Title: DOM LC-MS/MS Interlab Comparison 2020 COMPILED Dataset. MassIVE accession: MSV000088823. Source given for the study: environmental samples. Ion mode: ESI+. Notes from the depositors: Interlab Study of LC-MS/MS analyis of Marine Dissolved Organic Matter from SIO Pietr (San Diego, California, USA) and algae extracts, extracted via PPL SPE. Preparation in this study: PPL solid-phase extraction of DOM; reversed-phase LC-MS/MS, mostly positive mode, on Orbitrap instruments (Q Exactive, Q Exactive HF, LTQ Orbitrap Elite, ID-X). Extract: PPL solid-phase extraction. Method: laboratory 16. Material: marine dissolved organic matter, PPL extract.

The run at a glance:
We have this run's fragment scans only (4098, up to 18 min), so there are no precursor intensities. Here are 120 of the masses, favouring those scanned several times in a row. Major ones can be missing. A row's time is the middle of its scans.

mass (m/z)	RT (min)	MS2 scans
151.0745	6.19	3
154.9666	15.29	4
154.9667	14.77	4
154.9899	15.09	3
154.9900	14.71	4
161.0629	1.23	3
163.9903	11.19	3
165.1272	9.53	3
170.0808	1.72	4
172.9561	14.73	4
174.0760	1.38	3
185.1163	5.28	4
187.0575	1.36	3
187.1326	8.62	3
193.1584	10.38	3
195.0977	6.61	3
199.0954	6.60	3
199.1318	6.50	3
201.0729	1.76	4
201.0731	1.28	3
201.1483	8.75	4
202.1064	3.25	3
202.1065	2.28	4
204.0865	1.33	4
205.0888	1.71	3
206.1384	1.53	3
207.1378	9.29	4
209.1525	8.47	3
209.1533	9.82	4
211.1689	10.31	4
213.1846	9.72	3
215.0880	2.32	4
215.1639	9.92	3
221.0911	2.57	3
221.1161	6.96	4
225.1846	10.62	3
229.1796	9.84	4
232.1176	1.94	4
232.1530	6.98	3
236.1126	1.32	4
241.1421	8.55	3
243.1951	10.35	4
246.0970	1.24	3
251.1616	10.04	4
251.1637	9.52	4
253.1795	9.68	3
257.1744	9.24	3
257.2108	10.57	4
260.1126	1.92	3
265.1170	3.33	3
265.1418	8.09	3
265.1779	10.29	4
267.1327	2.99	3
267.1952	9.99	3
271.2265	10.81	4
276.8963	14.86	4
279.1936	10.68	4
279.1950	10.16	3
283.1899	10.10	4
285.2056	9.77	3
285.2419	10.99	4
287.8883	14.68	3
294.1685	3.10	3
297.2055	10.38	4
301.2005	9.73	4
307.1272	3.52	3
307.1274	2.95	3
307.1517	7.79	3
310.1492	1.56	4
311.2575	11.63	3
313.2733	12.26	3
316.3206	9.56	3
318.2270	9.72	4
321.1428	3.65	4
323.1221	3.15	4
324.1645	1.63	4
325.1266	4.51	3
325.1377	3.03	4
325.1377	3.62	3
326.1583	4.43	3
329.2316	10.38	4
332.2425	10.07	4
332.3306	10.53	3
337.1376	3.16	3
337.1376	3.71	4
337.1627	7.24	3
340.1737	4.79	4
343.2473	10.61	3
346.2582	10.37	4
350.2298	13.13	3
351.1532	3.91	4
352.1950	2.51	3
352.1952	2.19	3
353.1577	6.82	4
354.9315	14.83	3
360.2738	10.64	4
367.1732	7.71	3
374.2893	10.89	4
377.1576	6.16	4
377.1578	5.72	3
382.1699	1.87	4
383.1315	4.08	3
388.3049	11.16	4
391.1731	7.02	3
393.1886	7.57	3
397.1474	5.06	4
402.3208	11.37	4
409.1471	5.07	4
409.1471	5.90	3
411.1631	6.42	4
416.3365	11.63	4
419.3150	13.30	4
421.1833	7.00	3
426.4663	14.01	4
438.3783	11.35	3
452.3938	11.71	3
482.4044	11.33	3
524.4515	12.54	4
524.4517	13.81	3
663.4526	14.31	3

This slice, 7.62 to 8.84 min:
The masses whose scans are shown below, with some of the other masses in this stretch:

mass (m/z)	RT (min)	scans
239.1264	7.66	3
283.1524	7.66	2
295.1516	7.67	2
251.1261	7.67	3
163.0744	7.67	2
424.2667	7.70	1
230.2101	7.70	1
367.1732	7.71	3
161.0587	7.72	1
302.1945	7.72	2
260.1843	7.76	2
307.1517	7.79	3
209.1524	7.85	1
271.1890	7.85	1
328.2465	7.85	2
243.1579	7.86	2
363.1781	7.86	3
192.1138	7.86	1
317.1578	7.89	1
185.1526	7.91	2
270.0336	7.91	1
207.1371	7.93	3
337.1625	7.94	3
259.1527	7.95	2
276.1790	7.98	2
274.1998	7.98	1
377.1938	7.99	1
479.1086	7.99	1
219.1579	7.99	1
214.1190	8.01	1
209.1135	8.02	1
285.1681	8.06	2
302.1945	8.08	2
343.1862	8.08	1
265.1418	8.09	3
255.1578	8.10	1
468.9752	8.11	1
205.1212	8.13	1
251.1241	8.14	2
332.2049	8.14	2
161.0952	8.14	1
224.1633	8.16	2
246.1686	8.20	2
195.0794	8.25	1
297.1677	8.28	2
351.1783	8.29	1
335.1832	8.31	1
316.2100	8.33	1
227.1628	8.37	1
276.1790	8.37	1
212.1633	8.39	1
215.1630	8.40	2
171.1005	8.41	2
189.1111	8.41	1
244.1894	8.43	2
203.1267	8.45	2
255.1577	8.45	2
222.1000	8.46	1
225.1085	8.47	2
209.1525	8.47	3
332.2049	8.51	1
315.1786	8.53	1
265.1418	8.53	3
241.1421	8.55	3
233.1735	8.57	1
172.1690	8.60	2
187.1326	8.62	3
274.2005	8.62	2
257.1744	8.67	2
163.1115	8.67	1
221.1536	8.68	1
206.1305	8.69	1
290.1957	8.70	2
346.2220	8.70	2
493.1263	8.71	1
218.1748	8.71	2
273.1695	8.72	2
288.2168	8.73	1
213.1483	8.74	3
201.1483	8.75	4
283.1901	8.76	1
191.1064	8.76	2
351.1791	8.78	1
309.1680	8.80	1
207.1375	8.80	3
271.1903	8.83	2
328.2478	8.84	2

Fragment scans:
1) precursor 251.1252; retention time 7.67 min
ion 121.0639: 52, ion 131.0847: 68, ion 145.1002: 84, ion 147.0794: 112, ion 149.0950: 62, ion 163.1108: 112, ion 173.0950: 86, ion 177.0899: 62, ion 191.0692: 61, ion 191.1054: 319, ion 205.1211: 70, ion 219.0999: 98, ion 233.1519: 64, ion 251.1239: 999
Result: C12H20NaO4+; most likely C12H20O4 as [M+Na]+. No structure assigned. This scan alone may not settle the call.
Peaks: 251.1239: C12H20NaO4+ (precursor) | 191.1054: C12H15O2+ | 177.0899: C11H13O2+ | 173.0950: C12H13O+ | 163.1108: C11H15O+ | 149.0950: C10H13O+ | 147.0794: C10H11O+ | 145.1002: C11H13+ | 131.0847: C10H11+ | 121.0639: C8H9O+

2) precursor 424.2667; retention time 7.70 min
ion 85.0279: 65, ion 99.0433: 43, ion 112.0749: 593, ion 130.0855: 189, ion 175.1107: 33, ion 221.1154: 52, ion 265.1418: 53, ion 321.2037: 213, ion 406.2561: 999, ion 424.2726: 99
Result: C23H38NO6+; most likely C23H37NO6 as [M+H]+. No structure assigned.
Peaks: 424.2726: C23H38NO6+ (precursor) | 406.2561: C23H36NO5+ (H2O lost) | 265.1418: C15H21O4+ (C8H17NO2 lost) | 130.0855: C6H12NO2+ | 112.0749: C6H10NO+ | 99.0433: C5H7O2+ | 85.0279: C4H5O2+

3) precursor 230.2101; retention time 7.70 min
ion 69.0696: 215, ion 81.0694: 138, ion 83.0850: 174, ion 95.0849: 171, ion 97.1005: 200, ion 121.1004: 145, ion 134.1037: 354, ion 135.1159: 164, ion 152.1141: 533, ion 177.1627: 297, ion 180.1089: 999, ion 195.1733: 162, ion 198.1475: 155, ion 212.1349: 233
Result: Ion formula C13H28NO2+; adduct and structure open. Much of the strong signal is not assigned to this ion.

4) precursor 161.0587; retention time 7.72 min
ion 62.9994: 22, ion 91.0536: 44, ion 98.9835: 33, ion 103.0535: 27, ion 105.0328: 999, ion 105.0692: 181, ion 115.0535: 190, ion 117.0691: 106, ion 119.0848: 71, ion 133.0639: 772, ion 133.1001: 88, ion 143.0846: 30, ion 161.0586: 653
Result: Likely 3-Benzoylpropionic acid, O=C(O)CCC(=O)c1ccccc1 (C10H10O3, [M+H-H2O]+).
Chance of each structure for C10H10O3 [M+H-H2O]+: 73% 3-Benzoylpropionic acid, O=C(O)CCC(=O)c1ccccc1 | 27% something else
Peaks: 161.0586: C10H9O2+ (precursor) | 133.0639: C9H9O+ (CO lost) | 117.0691: C9H9+ (CO2 lost) | 115.0535: C9H7+ (CH2O2 lost) | 105.0692: C8H9+ (C2O2 lost) | 105.0328: C7H5O+ benzoyl | 91.0536: C7H7+ (C3H2O2 lost)

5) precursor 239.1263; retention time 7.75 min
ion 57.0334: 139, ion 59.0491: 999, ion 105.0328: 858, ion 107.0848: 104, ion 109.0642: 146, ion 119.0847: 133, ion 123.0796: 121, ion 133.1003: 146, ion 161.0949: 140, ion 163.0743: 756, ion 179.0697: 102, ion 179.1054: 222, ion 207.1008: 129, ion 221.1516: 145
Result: C13H19O4+; most likely C13H18O4 as [M+H]+. No structure assigned.
Peaks: 207.1008: C12H15O3+ (CH4O lost) | 179.1054: C11H15O2+ (C2H4O2 lost) | 179.0697: C10H11O3+ (C3H8O lost) | 163.0743: C10H11O2+ (C3H8O2 lost) | 161.0949: C11H13O+ (C2H6O3 lost) | 133.1003: C10H13+ (C3H6O4 lost) | 123.0796: C8H11O+ (C5H8O3 lost) | 119.0847: C9H11+ (C4H8O4 lost) | 109.0642: C7H9O+ (C6H10O3 lost) | 107.0848: C8H11+ (C5H8O4 lost) | 105.0328: C7H5O+ (C6H14O3 lost) | 59.0491: C3H7O+ (C10H12O3 lost) | 57.0334: C3H5O+ (C10H14O3 lost)

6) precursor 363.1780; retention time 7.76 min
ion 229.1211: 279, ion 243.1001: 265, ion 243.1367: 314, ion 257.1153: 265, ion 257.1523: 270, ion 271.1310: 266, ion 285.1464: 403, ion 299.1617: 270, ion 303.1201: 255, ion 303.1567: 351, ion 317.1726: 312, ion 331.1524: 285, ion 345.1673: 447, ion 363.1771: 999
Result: C20H27O6+; most likely C20H26O6 as [M+H]+. No structure assigned.
Peaks: 363.1771: C20H27O6+ (precursor) | 345.1673: C20H25O5+ (H2O lost) | 331.1524: C19H23O5+ (CH4O lost) | 317.1726: C19H25O4+ (CH2O2 lost) | 271.1310: C17H19O3+ (C3H8O3 lost) | 257.1523: C17H21O2+ (C3H6O4 lost) | 243.1367: C16H19O2+ (C4H8O4 lost) | 243.1001: C15H15O3+ (C5H12O3 lost) | 229.1211: C15H17O2+ (C5H10O4 lost)

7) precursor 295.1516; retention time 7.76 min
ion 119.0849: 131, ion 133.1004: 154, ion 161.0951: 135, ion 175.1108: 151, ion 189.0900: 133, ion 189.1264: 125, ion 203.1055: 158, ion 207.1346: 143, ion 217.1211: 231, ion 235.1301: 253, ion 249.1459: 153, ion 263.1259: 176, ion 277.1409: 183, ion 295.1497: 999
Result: Ion formula probably C14H24NaO5+. This ion alone may not settle the call.
Peaks: 295.1497: C14H24NaO5+ (precursor) | 277.1409: C14H22NaO4+ (H2O lost) | 249.1459: C13H22NaO3+ (CH2O2 lost) | 235.1301: C12H20NaO3+ (C2H4O2 lost) | 217.1211: C14H17O2+ | 207.1346: C11H20NaO2+ (C3H4O3 lost) | 203.1055: C13H15O2+ | 189.1264: C13H17O+ | 189.0900: C12H13O2+ | 175.1108: C12H15O+ | 161.0951: C11H13O+ | 133.1004: C10H13+ | 119.0849: C9H11+

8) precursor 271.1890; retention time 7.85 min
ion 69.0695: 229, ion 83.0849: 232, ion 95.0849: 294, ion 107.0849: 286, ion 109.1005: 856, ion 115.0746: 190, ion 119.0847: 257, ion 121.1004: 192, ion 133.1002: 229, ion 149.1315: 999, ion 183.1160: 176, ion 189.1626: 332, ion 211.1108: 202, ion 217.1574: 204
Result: C15H27O4+; most likely C15H26O4 as [M+H]+. No structure assigned.
Peaks: 217.1574: C15H21O+ (3 H2O lost) | 189.1626: C14H21+ | 183.1160: C14H15+ | 149.1315: C11H17+ (C4H10O4 lost) | 133.1002: C10H13+ | 121.1004: C9H13+ (C6H14O4 lost) | 119.0847: C9H11+ | 115.0746: C6H11O2+ (C9H16O2 lost) | 109.1005: C8H13+ (C7H14O4 lost) | 107.0849: C8H11+ (C7H16O4 lost) | 95.0849: C7H11+ (C8H16O4 lost) | 83.0849: C6H11+ (C9H16O4 lost) | 69.0695: C5H9+

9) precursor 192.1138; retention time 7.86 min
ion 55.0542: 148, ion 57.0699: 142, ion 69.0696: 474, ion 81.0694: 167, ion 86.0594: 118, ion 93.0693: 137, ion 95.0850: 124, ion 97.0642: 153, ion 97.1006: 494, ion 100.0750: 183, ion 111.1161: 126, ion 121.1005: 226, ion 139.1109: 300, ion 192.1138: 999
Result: Low-mass fragments fit 121.1005 C9H13+, 111.1161 C8H15+, 97.1006 C7H13+, 95.0850 C7H11+, 93.0693 C7H9+, 86.0594 C4H8NO+, 81.0694 C6H9+, 69.0696 C5H9+, 57.0699 C4H9+, 55.0542 C4H7+. No formula scored well. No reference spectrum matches.

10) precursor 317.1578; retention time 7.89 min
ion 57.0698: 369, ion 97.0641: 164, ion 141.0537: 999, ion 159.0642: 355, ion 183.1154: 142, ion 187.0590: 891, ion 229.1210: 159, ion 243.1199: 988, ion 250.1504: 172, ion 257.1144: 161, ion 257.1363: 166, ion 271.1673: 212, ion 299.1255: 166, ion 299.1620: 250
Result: C15H25O7+; most likely C15H24O7 as [M+H]+. No structure assigned.
Peaks: 187.0590: C8H11O5+ (C7H14O2 lost) | 183.1154: C14H15+ | 159.0642: C7H11O4+ (C8H14O3 lost) | 141.0537: C7H9O3+ (C8H16O4 lost) | 97.0641: C6H9O+ | 57.0698: C4H9+

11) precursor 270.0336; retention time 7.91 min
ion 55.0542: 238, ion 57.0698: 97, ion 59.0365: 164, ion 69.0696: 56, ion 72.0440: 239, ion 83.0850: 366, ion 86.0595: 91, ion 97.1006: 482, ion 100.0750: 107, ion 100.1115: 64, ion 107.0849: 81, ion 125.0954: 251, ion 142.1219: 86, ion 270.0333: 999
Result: Low-mass fragments fit 72.0440 C3H6NO+, 69.0696 C5H9+, 57.0698 C4H9+, 55.0542 C4H7+. Formula candidates: C12H13ClNO2S+ 0.32. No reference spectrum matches.

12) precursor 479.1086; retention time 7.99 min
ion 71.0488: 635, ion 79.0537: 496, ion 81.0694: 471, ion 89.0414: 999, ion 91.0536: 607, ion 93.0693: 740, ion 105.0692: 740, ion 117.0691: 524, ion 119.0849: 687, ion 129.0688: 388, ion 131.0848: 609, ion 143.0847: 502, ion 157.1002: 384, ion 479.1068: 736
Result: Low-mass fragments fit 157.1002 C12H13+, 143.0847 C11H11+, 131.0848 C10H11+, 119.0849 C9H11+, 117.0691 C9H9+, 105.0692 C8H9+, 93.0693 C7H9+, 91.0536 C7H7+, 81.0694 C6H9+, 79.0537 C6H7+, 71.0488 C4H7O+. Often a marker: 91.0536 (benzyl or tropylium); isomers are possible. Formula candidates: C25H23N2O4S2+ 0.11; C19H24N2NaO9S+ 0.08. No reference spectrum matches.

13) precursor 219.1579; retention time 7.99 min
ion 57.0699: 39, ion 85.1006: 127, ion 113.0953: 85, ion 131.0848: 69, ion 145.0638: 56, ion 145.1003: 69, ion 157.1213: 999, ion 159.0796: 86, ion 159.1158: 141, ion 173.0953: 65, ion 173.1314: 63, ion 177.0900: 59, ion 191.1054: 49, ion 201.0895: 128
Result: Tentatively 2-(2-hydroxyethoxy)ethyl heptanoate, CCCCCCC(=O)OCCOCCO or a related isomer (C11H22O4, [M+H]+). Likely class: Fatty Acyls.
Chance of each structure for C11H22O4 [M+H]+: 41% 2-(2-hydroxyethoxy)ethyl heptanoate, CCCCCCC(=O)OCCOCCO | 59% something else
Peaks: 157.1213: C9H17O2+ (C2H6O2 lost) | 131.0848: C10H11+ | 113.0953: C7H13O+ (C4H10O3 lost) | 85.1006: C6H13+ (C5H10O4 lost)

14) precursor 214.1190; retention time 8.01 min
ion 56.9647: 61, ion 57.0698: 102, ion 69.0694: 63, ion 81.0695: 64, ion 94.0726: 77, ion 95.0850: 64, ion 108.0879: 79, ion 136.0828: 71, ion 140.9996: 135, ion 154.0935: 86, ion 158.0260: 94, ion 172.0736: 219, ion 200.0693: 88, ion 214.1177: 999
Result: Low-mass fragments fit 95.0850 C7H11+, 81.0695 C6H9+, 69.0694 C5H9+, 57.0698 C4H9+. No formula scored well. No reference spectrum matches.

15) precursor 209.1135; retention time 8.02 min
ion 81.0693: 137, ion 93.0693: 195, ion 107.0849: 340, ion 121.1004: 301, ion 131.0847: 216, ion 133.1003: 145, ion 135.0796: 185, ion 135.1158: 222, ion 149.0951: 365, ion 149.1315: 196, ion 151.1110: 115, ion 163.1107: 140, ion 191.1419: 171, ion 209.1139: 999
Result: C10H18NaO3+; most likely C10H18O3 as [M+Na]+. No structure assigned.
Peaks: 209.1139: C10H18NaO3+ (precursor) | 151.1110: C10H15O+ | 149.0951: C10H13O+ | 135.1158: C10H15+ | 135.0796: C9H11O+ | 133.1003: C10H13+ | 131.0847: C10H11+ | 121.1004: C9H13+ | 107.0849: C8H11+ | 93.0693: C7H9+ | 81.0693: C6H9+ (C4H9NaO3 lost)

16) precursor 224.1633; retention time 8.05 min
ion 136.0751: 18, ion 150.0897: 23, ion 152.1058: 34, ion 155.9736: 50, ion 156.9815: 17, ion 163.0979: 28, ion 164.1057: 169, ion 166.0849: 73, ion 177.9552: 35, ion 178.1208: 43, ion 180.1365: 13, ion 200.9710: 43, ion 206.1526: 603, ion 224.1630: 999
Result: Ion formula probably C13H22NO2+. This scan alone may not settle the call.
Peaks: 224.1630: C13H22NO2+ (precursor) | 206.1526: C13H20NO+ (H2O lost) | 166.0849: C9H12NO2+ (C4H10 lost) | 164.1057: C10H14NO+ (C3H8O lost) | 152.1058: C9H14NO+ (C4H8O lost)

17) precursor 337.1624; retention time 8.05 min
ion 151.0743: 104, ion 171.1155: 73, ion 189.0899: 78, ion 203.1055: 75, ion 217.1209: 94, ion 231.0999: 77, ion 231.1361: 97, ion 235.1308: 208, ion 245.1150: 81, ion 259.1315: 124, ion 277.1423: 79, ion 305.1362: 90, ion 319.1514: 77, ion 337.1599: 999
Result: Losses from the precursor: H2O to 319.1514, CH4O to 305.1362, C2H4O2 to 277.1423. No formula scored well. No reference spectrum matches.

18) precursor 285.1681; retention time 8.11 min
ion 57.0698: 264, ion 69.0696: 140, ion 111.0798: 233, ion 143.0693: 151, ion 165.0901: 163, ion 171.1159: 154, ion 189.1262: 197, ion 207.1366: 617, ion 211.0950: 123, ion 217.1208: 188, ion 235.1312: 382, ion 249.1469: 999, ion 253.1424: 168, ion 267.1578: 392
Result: C15H25O5+; most likely C15H24O5 as [M+H]+. No structure assigned.
Chance of each structure for C15H24O5 [M+H]+: 14% Dihydroartemisinin, CC1CCC2C(C)C(O)OC3OC4(C)CCC1C32OO4 | 3% CC(C)(C)C1(O)CC2OCCC23COC2OCC(O)C231 | 83% something else
Peaks: 267.1578: C15H23O4+ (H2O lost) | 253.1424: C14H21O4+ (CH4O lost) | 249.1469: C15H21O3+ (2 H2O lost) | 235.1312: C14H19O3+ | 217.1208: C14H17O2+ | 211.0950: C11H15O4+ (C4H10O lost) | 207.1366: C13H19O2+ (C2H6O3 lost) | 189.1262: C13H17O+ | 171.1159: C13H15+ | 165.0901: C10H13O2+ (C5H12O3 lost) | 143.0693: C7H11O3+ (C8H14O2 lost) | 111.0798: C7H11O+ (C8H14O4 lost) | 69.0696: C5H9+ | 57.0698: C4H9+

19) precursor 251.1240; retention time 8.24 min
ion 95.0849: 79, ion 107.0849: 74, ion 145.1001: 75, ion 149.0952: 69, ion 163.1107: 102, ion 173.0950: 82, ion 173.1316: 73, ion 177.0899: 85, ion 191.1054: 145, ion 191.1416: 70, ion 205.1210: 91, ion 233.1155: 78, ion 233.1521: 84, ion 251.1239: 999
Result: C12H20NaO4+; most likely C12H20O4 as [M+Na]+. No structure assigned.
Peaks: 251.1239: C12H20NaO4+ (precursor) | 191.1054: C12H15O2+ | 177.0899: C11H13O2+ | 173.0950: C12H13O+ | 163.1107: C11H15O+ | 149.0952: C10H13O+ | 145.1001: C11H13+ | 107.0849: C8H11+ (C4H9NaO4 lost) | 95.0849: C7H11+ (C5H9NaO4 lost)

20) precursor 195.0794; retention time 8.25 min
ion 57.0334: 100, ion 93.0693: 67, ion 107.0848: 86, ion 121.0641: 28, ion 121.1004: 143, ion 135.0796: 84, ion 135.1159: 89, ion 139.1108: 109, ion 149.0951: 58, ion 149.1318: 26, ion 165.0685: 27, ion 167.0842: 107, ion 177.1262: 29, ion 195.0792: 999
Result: Ion formula probably C14H11O+.

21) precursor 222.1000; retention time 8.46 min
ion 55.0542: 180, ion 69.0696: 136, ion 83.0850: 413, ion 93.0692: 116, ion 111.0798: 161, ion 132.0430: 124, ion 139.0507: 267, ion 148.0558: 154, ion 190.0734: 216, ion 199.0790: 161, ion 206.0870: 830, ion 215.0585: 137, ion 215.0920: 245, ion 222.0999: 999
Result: Losses from the precursor: CH4O to 190.0734. Low-mass fragments fit 93.0692 C7H9+, 83.0850 C6H11+, 69.0696 C5H9+, 55.0542 C4H7+. No formula scored well. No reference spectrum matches.

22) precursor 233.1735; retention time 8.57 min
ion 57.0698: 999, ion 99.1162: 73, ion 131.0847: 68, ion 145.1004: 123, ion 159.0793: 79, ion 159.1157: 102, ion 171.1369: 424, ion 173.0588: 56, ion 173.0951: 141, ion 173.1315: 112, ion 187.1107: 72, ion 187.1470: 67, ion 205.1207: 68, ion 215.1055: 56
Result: C12H25O4+; most likely C12H24O4 as [M+H]+. No structure assigned.
Peaks: 171.1369: C10H19O2+ (C2H6O2 lost) | 145.1004: C11H13+ | 131.0847: C10H11+ | 99.1162: C7H15+ (C5H10O4 lost) | 57.0698: C4H9+ (C8H16O4 lost)

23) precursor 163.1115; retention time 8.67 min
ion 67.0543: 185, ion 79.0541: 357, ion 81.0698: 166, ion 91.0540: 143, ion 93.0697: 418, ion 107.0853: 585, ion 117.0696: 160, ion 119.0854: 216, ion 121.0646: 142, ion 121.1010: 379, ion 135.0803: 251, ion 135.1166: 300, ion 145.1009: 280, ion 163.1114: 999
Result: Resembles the [M+H-2H2O]+ spectrum of Dihydrojasmonic Acid (CCCCCC1C(=O)CCC1CC(=O)O, m/z 177.1274); the precursor differs by -CH2. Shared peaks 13, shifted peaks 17. Ion formula C11H15O+. The link is tentative.
Peaks: 163.1114: C11H15O+ (precursor) | 145.1009: C11H13+ (H2O lost) | 135.1166: C10H15+ (CO lost) | 135.0803: C9H11O+ (C2H4 lost) | 121.1010: C9H13+ (C2H2O lost) | 121.0646: C8H9O+ (C3H6 lost) | 119.0854: C9H11+ (C2H4O lost) | 117.0696: C9H9+ (C2H6O lost) | 107.0853: C8H11+ (C3H4O lost) | 93.0697: C7H9+ (C4H6O lost) | 91.0540: C7H7+ (C4H8O lost) | 81.0698: C6H9+ (C5H6O lost) | 79.0541: C6H7+ (C5H8O lost) | 67.0543: C5H7+ (C6H8O lost)

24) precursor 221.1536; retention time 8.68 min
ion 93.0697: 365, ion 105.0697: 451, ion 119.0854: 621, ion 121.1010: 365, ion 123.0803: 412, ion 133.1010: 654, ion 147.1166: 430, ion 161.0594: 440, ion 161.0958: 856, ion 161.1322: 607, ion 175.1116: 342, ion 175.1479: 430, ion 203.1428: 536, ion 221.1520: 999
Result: Ion formula C14H21O2+; adduct and structure open.
Peaks: 221.1520: C14H21O2+ (precursor) | 203.1428: C14H19O+ (H2O lost) | 175.1479: C13H19+ (CH2O2 lost) | 175.1116: C12H15O+ (C2H6O lost) | 161.1322: C12H17+ (C2H4O2 lost) | 161.0958: C11H13O+ (C3H8O lost) | 147.1166: C11H15+ (C3H6O2 lost) | 133.1010: C10H13+ (C4H8O2 lost) | 123.0803: C8H11O+ (C6H10O lost) | 121.1010: C9H13+ (C5H8O2 lost) | 119.0854: C9H11+ (C5H10O2 lost) | 105.0697: C8H9+ (C6H12O2 lost) | 93.0697: C7H9+ (C7H12O2 lost)

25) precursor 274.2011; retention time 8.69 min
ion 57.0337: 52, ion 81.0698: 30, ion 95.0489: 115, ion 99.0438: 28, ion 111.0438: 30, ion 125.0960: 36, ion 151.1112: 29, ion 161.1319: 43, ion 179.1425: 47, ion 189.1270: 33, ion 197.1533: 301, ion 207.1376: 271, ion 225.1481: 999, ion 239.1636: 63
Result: C14H28NO4+; most likely C14H24O4 as [M+NH4]+. No structure assigned.
Peaks: 239.1636: C14H23O3+ (H2O + NH3 lost) | 225.1481: C13H21O3+ | 207.1376: C13H19O2+ | 197.1533: C12H21O2+ (C2H7NO2 lost) | 179.1425: C12H19O+ | 161.1319: C12H17+ | 95.0489: C6H7O+ | 57.0337: C3H5O+

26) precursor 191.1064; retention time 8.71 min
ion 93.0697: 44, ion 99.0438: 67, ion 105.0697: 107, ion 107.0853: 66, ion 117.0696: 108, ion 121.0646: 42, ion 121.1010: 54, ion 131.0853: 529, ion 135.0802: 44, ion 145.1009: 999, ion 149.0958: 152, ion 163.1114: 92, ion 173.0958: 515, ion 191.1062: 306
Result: Ion formula C12H15O2+; adduct and structure open.
Peaks: 191.1062: C12H15O2+ (precursor) | 173.0958: C12H13O+ (H2O lost) | 163.1114: C11H15O+ (CO lost) | 149.0958: C10H13O+ (C2H2O lost) | 145.1009: C11H13+ (CH2O2 lost) | 135.0802: C9H11O+ (C3H4O lost) | 131.0853: C10H11+ (C2H4O2 lost) | 121.1010: C9H13+ (C3H2O2 lost) | 121.0646: C8H9O+ (C4H6O lost) | 117.0696: C9H9+ (C3H6O2 lost) | 107.0853: C8H11+ (C4H4O2 lost) | 105.0697: C8H9+ (C4H6O2 lost) | 99.0438: C5H7O2+ (C7H8 lost) | 93.0697: C7H9+ (C5H6O2 lost)

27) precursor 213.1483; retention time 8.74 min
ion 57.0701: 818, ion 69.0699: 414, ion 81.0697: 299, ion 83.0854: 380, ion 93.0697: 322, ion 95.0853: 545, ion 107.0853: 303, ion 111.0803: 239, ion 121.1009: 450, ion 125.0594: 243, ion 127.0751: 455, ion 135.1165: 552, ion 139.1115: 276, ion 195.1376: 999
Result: Ion formula C12H21O3+; adduct and structure open.
Peaks: 195.1376: C12H19O2+ (H2O lost) | 139.1115: C9H15O+ (C3H6O2 lost) | 135.1165: C10H15+ (C2H6O3 lost) | 127.0751: C7H11O2+ (C5H10O lost) | 125.0594: C7H9O2+ (C5H12O lost) | 121.1009: C9H13+ (C3H8O3 lost) | 111.0803: C7H11O+ (C5H10O2 lost) | 107.0853: C8H11+ (C4H10O3 lost) | 95.0853: C7H11+ (C5H10O3 lost) | 93.0697: C7H9+ (C5H12O3 lost) | 83.0854: C6H11+ (C6H10O3 lost) | 81.0697: C6H9+ (C6H12O3 lost) | 69.0699: C5H9+ (C7H12O3 lost) | 57.0701: C4H9+ (C8H12O3 lost)

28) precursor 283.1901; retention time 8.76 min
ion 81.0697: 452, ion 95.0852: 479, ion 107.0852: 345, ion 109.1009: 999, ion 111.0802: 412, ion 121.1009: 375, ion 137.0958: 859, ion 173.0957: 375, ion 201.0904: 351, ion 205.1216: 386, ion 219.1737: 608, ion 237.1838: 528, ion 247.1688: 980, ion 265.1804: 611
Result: Ion formula C16H27O4+; adduct and structure open.
Peaks: 247.1688: C16H23O2+ (2 H2O lost) | 237.1838: C15H25O2+ (CH2O2 lost) | 219.1737: C15H23O+ (CH2O2 + H2O lost) | 205.1216: C13H17O2+ | 137.0958: C9H13O+ (C7H14O3 lost) | 121.1009: C9H13+ (C7H14O4 lost) | 111.0802: C7H11O+ (C9H16O3 lost) | 109.1009: C8H13+ (C8H14O4 lost) | 107.0852: C8H11+ (C8H16O4 lost) | 95.0852: C7H11+ (C9H16O4 lost) | 81.0697: C6H9+

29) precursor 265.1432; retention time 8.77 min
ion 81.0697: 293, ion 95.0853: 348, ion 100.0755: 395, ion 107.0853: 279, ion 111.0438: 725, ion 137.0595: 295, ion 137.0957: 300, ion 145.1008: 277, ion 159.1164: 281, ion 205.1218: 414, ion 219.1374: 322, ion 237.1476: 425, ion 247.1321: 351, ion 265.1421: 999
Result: Ion formula C15H21O4+; adduct and structure open.
Peaks: 265.1421: C15H21O4+ (precursor) | 247.1321: C15H19O3+ (H2O lost) | 237.1476: C14H21O3+ (CO lost) | 219.1374: C14H19O2+ (CH2O2 lost) | 205.1218: C13H17O2+ (C2H4O2 lost) | 159.1164: C12H15+ (C3H6O4 lost) | 145.1008: C11H13+ (C4H8O4 lost) | 137.0957: C9H13O+ (C6H8O3 lost) | 137.0595: C8H9O2+ (C7H12O2 lost) | 111.0438: C6H7O2+ (C9H14O2 lost) | 107.0853: C8H11+ (C7H10O4 lost) | 95.0853: C7H11+ (C8H10O4 lost) | 81.0697: C6H9+ (C9H12O4 lost)

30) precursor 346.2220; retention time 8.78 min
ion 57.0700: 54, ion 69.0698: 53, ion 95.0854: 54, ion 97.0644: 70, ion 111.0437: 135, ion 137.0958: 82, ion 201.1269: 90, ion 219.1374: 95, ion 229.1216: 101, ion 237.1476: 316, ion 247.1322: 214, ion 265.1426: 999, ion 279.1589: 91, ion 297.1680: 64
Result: C17H32NO6+; most likely C17H28O6 as [M+NH4]+. No structure assigned.
Peaks: 297.1680: C16H25O5+ | 279.1589: C16H23O4+ | 265.1426: C15H21O4+ | 247.1322: C15H19O3+ | 237.1476: C14H21O3+ | 229.1216: C15H17O2+ | 219.1374: C14H19O2+ | 201.1269: C14H17O+ | 137.0958: C9H13O+ | 111.0437: C6H7O2+ | 97.0644: C6H9O+ | 95.0854: C7H11+ | 69.0698: C5H9+ | 57.0700: C4H9+

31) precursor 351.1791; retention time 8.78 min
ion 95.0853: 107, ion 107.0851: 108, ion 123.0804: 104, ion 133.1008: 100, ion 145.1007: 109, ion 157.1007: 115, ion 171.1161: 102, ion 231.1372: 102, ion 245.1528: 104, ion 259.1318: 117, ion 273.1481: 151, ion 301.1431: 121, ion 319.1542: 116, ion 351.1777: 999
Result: C19H27O6+; most likely C19H26O6 as [M+H]+. No structure assigned.
Peaks: 351.1777: C19H27O6+ (precursor) | 319.1542: C18H23O5+ (CH4O lost) | 301.1431: C18H21O4+ | 273.1481: C17H21O3+ (C2H6O3 lost) | 259.1318: C16H19O3+ (C3H8O3 lost) | 245.1528: C16H21O2+ (C3H6O4 lost) | 231.1372: C15H19O2+ (C4H8O4 lost) | 171.1161: C13H15+ (C6H12O6 lost) | 157.1007: C12H13+ (C7H14O6 lost) | 145.1007: C11H13+ | 133.1008: C10H13+ | 123.0804: C8H11O+ | 107.0851: C8H11+ | 95.0853: C7H11+

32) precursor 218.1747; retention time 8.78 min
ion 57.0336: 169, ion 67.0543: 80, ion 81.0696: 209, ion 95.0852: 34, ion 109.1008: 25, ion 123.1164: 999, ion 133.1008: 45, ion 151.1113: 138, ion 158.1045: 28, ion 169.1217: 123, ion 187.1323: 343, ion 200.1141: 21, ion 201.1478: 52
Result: Ion formula C11H24NO3+; adduct and structure open. Likely class: Fatty Acyls.
Peaks: 201.1478: C11H21O3+ (NH3 lost) | 187.1323: C10H19O3+ (CH5N lost) | 169.1217: C10H17O2+ | 151.1113: C10H15O+ | 133.1008: C10H13+ | 123.1164: C9H15+ | 81.0696: C6H9+ | 67.0543: C5H7+ | 57.0336: C3H5O+ (C8H19NO2 lost)

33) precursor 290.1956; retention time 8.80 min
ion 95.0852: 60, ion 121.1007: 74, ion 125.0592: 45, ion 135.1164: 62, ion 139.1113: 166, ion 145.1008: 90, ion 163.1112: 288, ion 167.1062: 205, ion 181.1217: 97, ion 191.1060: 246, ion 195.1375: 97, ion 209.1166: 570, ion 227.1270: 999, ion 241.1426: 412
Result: C14H28NO5+; most likely C14H24O5 as [M+NH4]+. No structure assigned.
Peaks: 241.1426: C13H21O4+ | 227.1270: C12H19O4+ | 209.1166: C12H17O3+ | 195.1375: C12H19O2+ | 191.1060: C12H15O2+ | 181.1217: C11H17O2+ | 163.1112: C11H15O+ | 145.1008: C11H13+ | 139.1113: C9H15O+ (C5H13NO4 lost) | 135.1164: C10H15+ | 125.0592: C7H9O2+ | 121.1007: C9H13+ | 95.0852: C7H11+ (C7H17NO5 lost)

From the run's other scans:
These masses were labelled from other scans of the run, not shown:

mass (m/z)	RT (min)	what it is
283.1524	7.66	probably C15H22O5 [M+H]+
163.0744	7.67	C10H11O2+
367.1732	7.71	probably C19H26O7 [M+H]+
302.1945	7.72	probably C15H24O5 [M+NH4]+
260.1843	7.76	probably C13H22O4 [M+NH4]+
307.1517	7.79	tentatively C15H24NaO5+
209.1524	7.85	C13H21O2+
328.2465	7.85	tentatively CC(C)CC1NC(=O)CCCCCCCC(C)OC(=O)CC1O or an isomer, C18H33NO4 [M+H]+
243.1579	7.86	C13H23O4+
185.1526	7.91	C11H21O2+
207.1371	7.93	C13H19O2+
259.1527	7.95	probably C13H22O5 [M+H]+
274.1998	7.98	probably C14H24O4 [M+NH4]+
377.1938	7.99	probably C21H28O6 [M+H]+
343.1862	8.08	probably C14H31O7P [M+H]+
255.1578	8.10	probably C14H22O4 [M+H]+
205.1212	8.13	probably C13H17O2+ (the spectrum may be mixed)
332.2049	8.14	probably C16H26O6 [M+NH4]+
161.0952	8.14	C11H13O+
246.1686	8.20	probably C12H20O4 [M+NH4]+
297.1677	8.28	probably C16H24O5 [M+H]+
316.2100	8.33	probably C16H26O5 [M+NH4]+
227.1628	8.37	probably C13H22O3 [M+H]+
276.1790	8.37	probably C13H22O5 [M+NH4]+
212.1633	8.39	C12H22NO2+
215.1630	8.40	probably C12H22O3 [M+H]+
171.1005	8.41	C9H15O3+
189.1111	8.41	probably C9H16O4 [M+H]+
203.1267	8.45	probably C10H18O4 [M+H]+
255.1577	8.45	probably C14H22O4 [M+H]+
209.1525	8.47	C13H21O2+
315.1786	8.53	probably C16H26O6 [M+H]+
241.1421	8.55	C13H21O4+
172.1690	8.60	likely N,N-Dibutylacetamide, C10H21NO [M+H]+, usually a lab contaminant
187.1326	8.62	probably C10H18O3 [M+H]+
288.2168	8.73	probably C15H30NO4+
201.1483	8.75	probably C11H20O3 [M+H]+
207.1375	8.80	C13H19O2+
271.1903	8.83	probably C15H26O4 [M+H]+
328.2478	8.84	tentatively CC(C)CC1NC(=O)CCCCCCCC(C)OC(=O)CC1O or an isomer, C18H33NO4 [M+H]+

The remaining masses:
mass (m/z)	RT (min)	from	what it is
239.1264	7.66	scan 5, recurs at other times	probably C13H18O4 [M+H]+ (perhaps background, or a peak's tail)
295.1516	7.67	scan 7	tentatively C14H24NaO5+
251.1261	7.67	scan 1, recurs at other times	probably C12H20O4 [M+Na]+ (perhaps background, or a peak's tail)
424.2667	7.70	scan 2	probably C23H37NO6 [M+H]+
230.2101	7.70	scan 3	probably C13H28NO2+ (the spectrum may be mixed)
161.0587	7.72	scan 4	likely 3-Benzoylpropionic acid, C10H10O3 [M+H-H2O]+
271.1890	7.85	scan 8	probably C15H26O4 [M+H]+
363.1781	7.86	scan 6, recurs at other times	probably C20H26O6 [M+H]+ (perhaps background, or a peak's tail)
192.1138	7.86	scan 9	unlabelled
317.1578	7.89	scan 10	probably C15H24O7 [M+H]+
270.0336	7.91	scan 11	unlabelled
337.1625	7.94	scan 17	unlabelled
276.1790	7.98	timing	probably [M+NH4]+ of the molecule that gives 259.1527 (C13H22O5)
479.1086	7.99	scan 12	unlabelled
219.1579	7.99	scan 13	tentatively 2-(2-hydroxyethoxy)ethyl heptanoate or an isomer, C11H22O4 [M+H]+, usually a lab contaminant
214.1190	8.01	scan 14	unlabelled
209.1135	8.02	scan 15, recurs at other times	probably C10H18O3 [M+Na]+ (perhaps background, or a peak's tail)
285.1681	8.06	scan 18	probably C15H24O5 [M+H]+
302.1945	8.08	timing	probably [M+NH4]+ of the molecule that gives 285.1681 (C15H24O5)
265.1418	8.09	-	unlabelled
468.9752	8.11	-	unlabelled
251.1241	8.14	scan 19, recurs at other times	probably C12H20O4 [M+Na]+ (perhaps background, or a peak's tail)
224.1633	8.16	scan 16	tentatively C13H22NO2+
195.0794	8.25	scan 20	tentatively C14H11O+
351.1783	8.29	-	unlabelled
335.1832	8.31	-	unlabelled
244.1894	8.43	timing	probably [M+NH4]+ of the molecule that gives 227.1628 (C13H22O3)
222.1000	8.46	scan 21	unlabelled
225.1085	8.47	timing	probably [M+Na]+ of the molecule that gives 203.1267 (C10H18O4)
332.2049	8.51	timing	probably [M+NH4]+ of the molecule that gives 315.1786 (C16H26O6)
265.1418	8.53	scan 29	C15H21O4+
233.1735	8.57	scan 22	probably C12H24O4 [M+H]+
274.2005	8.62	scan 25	probably C14H24O4 [M+NH4]+
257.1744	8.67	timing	probably [M+H]+ of the molecule that gives 274.2005 (C14H24O4)
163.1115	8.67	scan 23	C11H15O+
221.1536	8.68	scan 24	C14H21O2+
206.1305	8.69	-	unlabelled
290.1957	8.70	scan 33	probably C14H24O5 [M+NH4]+
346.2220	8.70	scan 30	probably C17H28O6 [M+NH4]+
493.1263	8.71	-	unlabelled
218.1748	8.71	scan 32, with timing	probably [M+NH4]+ of the molecule that gives 201.1483 (C11H20O3)
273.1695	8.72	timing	probably [M+H]+ of the molecule that gives 290.1957 (C14H24O5)
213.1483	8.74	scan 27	C12H21O3+
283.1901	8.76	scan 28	C16H27O4+
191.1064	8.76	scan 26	C12H15O2+
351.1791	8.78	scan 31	probably C19H26O6 [M+H]+
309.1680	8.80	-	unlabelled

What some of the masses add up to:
- At 7.95 min, 2 masses probably come from one molecule, C13H22O5: 259.1527 [M+H]+ and 276.1790 [M+NH4]+.
- At 8.06 min, 2 masses probably come from one molecule, C15H24O5: 285.1681 [M+H]+ and 302.1945 [M+NH4]+.
- At 8.37 min, 2 masses probably come from one molecule, C13H22O3: 227.1628 [M+H]+ and 244.1894 [M+NH4]+.
- At 8.45 min, 2 masses probably come from one molecule, C10H18O4: 203.1267 [M+H]+ and 225.1085 [M+Na]+.
- At 8.53 min, 2 masses probably come from one molecule, C16H26O6: 315.1786 [M+H]+ and 332.2049 [M+NH4]+.
- At 8.62 min, 2 masses probably come from one molecule, C14H24O4: 274.2005 [M+NH4]+ and 257.1744 [M+H]+.
- At 8.70 min, 2 masses probably come from one molecule, C14H24O5: 290.1957 [M+NH4]+ and 273.1695 [M+H]+.
- At 8.75 min, 2 masses probably come from one molecule, C11H20O3: 201.1483 [M+H]+ and 218.1748 [M+NH4]+.